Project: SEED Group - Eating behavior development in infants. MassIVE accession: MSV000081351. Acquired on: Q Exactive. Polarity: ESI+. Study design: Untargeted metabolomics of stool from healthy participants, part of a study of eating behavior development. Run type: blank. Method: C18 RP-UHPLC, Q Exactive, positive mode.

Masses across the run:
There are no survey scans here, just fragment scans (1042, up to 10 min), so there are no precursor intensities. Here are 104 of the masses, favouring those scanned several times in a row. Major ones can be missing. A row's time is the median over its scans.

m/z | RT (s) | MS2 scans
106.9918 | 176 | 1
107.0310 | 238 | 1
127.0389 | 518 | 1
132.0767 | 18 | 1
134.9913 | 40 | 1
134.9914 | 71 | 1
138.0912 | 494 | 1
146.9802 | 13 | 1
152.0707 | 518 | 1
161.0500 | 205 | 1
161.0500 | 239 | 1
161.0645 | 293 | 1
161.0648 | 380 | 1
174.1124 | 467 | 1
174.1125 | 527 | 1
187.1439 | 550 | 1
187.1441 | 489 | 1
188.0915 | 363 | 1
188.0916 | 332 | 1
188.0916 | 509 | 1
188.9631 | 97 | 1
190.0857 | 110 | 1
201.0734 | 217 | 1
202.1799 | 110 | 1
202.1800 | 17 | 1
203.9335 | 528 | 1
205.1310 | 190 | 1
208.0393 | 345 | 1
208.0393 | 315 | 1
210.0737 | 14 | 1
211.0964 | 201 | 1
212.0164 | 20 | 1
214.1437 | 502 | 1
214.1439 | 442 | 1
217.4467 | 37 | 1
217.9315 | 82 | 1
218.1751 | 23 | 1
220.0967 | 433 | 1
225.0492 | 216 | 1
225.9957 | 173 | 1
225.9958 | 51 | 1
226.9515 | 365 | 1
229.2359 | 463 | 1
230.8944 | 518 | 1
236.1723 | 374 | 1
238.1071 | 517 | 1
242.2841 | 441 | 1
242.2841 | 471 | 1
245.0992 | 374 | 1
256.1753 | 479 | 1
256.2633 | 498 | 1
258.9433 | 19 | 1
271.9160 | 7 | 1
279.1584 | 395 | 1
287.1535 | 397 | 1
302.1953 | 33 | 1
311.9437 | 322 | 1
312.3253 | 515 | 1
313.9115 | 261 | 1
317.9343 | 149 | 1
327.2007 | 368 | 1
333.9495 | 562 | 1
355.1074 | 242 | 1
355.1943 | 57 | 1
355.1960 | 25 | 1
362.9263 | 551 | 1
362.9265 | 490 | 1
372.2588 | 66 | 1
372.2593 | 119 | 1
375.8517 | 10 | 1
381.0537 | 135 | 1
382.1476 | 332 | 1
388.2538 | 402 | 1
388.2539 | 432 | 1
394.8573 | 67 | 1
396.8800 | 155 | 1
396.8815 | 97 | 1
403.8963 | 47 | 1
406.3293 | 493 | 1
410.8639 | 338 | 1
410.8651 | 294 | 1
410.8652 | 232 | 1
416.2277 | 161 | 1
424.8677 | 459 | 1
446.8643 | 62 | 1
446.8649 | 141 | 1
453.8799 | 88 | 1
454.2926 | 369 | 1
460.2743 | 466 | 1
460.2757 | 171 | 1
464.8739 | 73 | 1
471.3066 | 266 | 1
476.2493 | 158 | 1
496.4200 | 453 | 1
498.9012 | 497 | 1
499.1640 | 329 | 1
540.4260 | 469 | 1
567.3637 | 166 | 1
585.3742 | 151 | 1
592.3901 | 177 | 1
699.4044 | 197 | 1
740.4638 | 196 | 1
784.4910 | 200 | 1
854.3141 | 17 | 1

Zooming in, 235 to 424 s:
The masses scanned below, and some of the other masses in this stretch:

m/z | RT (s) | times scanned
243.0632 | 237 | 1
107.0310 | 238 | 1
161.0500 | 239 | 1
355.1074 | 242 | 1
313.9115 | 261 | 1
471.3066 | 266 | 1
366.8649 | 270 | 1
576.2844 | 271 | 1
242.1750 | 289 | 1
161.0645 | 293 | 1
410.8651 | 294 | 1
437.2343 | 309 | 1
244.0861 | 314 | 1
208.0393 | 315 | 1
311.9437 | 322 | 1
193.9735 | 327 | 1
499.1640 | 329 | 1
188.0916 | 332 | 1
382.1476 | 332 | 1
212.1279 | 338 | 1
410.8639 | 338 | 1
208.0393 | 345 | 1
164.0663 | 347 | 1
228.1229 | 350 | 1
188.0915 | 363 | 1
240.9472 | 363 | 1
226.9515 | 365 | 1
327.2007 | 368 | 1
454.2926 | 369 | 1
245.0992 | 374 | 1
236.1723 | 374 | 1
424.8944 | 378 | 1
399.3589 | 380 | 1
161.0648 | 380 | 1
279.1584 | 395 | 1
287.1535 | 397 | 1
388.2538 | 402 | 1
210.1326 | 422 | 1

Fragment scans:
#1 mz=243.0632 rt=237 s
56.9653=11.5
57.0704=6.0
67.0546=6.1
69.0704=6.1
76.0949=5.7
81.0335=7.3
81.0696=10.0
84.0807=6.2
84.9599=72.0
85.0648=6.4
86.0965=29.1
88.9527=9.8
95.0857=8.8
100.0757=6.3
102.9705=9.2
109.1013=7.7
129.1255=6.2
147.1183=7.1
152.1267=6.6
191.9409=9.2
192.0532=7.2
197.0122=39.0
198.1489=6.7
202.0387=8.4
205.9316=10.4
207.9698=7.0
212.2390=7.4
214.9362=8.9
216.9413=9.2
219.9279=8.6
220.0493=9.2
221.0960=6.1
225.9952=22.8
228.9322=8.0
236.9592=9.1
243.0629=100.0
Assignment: Fragments with one fitting formula: 100.0757 C5H10NO+, 86.0965 C5H12N+, 85.0648 C5H9O+, 84.0807 C5H10N+, 81.0696 C6H9+, 81.0335 C5H5O+, 69.0704 C5H9+, 67.0546 C5H7+, 57.0704 C4H9+.

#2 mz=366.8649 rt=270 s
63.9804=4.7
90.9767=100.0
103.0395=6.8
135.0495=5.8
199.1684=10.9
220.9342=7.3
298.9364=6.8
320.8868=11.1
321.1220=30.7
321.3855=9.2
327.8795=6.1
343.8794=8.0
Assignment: Reads as inorganic or metal-containing ion.

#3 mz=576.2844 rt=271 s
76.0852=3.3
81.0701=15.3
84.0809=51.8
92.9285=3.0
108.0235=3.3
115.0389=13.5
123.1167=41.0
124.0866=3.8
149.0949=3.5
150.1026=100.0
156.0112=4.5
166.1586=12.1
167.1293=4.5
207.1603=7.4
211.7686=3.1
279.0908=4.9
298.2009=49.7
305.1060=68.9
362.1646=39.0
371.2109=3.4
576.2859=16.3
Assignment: Tentative formulas, best first: C36H38N3O4+, score 0.12. Fragments with one fitting formula: 166.1586 C11H20N+, 150.1026 C8H12N3+, 123.1167 C9H15+, 115.0389 C5H7O3+, 84.0809 C5H10N+, 81.0701 C6H9+.

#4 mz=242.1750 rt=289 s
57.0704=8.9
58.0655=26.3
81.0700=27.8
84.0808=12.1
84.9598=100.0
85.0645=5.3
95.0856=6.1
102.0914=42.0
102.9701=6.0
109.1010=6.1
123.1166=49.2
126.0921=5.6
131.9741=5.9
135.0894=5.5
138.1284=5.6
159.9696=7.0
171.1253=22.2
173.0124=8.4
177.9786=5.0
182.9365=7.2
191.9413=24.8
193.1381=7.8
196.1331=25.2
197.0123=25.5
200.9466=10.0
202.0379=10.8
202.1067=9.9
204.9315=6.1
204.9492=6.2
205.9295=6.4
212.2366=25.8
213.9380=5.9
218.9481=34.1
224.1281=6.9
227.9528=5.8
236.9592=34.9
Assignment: Tentative composition C13H24NO3+. The call may need more than this one scan.

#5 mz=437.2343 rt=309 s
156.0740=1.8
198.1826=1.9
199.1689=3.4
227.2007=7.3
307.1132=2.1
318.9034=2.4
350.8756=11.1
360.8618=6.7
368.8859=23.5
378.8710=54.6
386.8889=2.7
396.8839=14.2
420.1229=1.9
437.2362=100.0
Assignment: Ion formula C18H38NaO10+; adduct and structure open. Another ion of the same compound would help confirm this. Much of the strong signal is not assigned to this ion.

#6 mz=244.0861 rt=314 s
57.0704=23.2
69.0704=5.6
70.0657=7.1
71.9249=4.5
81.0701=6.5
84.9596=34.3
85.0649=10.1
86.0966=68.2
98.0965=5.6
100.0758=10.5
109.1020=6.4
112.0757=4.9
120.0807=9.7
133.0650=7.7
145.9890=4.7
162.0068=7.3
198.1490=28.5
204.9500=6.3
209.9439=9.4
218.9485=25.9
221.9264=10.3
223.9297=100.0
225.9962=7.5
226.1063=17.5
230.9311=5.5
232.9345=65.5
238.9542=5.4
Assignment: Fragments with one fitting formula: 120.0807 C8H10N+, 109.1020 C8H13+, 100.0758 C5H10NO+, 98.0965 C6H12N+, 86.0966 C5H12N+, 85.0649 C5H9O+, 81.0701 C6H9+, 70.0657 C4H8N+, 69.0704 C5H9+, 57.0704 C4H9+.

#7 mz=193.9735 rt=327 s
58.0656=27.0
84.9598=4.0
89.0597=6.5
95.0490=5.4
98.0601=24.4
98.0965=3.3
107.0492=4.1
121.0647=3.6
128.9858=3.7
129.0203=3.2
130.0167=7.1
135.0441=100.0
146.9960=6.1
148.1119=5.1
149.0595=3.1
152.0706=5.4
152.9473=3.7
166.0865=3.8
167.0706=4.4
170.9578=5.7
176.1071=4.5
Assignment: Unassigned.

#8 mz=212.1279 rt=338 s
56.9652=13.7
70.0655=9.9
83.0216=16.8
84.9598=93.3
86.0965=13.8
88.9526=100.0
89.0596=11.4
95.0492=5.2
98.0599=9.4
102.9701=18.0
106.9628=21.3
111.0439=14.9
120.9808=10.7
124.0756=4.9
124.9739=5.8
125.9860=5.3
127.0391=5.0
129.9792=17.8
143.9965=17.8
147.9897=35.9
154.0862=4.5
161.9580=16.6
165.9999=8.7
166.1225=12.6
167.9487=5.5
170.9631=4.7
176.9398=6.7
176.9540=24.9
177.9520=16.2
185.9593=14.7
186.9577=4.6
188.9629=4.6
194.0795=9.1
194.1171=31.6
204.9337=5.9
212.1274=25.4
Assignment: Tentative composition C11H18NO3+. Much of the strong signal is not assigned to this ion.

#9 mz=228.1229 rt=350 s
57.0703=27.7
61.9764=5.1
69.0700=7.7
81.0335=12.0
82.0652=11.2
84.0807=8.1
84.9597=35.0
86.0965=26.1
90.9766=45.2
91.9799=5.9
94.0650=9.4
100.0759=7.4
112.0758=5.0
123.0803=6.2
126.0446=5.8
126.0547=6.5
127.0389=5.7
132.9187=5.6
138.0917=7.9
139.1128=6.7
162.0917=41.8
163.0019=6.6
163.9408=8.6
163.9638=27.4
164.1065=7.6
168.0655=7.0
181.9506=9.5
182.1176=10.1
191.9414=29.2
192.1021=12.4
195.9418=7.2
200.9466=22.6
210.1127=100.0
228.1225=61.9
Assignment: Tentative composition C11H18NO4+.
Annotated peaks:
- m/z 57.0703 C4H9+ (loss of C7H9NO4)
- m/z 69.0700 C5H9+ (loss of C6H9NO4)
- m/z 81.0335 C5H5O+ (loss of C6H13NO3)
- m/z 82.0652 C5H8N+ (loss of C6H10O4)
- m/z 84.0807 C5H10N+ (loss of C6H8O4)
- m/z 86.0965 C5H12N+ (loss of C6H6O4)
- m/z 94.0650 C6H8N+ (loss of C5H10O4)
- m/z 100.0759 C5H10NO+ (loss of C6H8O3)
- m/z 112.0758 C6H10NO+ (loss of C5H8O3)
- m/z 123.0803 C8H11O+ (loss of C3H7NO3)
- m/z 126.0547 C6H8NO2+ (loss of C5H10O2)
- m/z 127.0389 C6H7O3+ (loss of C5H11NO)
- m/z 138.0917 C8H12NO+ (loss of C3H6O3)
- m/z 162.0917 C10H12NO+
- m/z 164.1065 C10H14NO+ (loss of CH2O2 + H2O)
- m/z 168.0655 C8H10NO3+ (loss of C3H8O)
- m/z 182.1176 C10H16NO2+ (loss of CH2O2)
- m/z 192.1021 C11H14NO2+ (loss of 2 H2O)
- m/z 210.1127 C11H16NO3+ (loss of H2O)
- m/z 228.1225 C11H18NO4+ (precursor)

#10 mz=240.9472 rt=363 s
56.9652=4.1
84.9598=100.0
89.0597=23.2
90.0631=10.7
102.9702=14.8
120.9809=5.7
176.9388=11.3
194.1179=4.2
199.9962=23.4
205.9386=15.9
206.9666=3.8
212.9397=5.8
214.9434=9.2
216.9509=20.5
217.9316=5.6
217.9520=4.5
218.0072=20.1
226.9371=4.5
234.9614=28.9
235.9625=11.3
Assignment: Reads as inorganic or metal-containing ion.

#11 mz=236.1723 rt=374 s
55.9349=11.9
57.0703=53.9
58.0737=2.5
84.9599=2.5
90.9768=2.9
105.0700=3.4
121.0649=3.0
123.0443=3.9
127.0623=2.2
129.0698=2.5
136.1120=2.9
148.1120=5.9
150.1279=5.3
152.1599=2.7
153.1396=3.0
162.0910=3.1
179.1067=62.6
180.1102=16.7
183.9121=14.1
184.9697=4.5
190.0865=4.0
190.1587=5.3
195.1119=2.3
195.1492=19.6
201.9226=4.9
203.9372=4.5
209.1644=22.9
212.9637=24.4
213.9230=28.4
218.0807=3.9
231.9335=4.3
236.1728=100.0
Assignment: Ion formula C15H23O2+; adduct and structure open. The selected precursor is its M+1 isotope peak.

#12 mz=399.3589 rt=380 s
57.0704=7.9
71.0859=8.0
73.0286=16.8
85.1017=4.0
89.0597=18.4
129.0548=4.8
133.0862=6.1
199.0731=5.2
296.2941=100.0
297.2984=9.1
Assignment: Tentative formulas, best first: C23H47N2O3+, score 0.29. Fragments with one fitting formula: 133.0862 C6H13O3+, 89.0597 C4H9O2+, 73.0286 C3H5O2+, 71.0859 C5H11+, 57.0704 C4H9+.

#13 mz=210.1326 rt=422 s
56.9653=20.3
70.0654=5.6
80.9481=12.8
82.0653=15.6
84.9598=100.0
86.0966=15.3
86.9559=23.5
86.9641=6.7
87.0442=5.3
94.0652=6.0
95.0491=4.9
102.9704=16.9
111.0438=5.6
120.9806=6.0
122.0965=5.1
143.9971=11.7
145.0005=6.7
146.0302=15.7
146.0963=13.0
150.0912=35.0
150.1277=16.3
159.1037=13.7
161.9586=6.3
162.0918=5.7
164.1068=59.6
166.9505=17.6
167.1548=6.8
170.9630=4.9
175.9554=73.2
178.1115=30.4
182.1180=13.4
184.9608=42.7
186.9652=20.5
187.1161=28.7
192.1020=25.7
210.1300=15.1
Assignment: Fragments with one fitting formula: 150.1277 C10H16N+, 122.0965 C8H12N+, 94.0652 C6H8N+, 86.0966 C5H12N+, 82.0653 C5H8N+, 70.0654 C4H8N+.

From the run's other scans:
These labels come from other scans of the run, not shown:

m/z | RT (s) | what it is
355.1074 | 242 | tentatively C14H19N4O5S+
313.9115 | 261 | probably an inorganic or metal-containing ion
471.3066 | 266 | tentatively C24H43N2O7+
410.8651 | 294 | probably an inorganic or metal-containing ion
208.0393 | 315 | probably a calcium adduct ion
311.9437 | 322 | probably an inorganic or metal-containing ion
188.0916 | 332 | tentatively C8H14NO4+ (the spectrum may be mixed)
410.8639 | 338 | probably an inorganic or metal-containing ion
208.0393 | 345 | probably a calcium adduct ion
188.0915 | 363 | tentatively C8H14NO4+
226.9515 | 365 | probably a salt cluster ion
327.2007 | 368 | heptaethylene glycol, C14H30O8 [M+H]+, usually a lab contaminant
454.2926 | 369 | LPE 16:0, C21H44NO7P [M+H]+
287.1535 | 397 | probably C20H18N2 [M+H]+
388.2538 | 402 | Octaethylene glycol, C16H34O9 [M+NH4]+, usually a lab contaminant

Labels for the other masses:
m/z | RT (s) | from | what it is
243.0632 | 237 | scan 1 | unknown
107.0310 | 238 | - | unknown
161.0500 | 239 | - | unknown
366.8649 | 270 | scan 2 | probably an inorganic or metal-containing ion
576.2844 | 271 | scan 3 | unknown
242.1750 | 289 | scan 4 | tentatively C13H24NO3+
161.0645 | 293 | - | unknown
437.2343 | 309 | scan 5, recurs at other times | probably C18H38NaO10+ (the spectrum may be mixed) (perhaps background, or a peak's tail)
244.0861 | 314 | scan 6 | unknown
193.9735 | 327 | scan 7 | unknown
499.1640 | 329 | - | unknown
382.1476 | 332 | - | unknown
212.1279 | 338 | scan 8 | tentatively C11H18NO3+ (the spectrum may be mixed)
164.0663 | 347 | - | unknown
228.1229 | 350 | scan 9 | tentatively C11H18NO4+
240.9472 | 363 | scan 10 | probably an inorganic or metal-containing ion
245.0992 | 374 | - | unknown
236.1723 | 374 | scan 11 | perhaps an isotope peak of C15H23O2+
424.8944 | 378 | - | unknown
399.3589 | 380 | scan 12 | unknown
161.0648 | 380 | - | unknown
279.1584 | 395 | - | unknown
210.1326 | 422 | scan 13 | unknown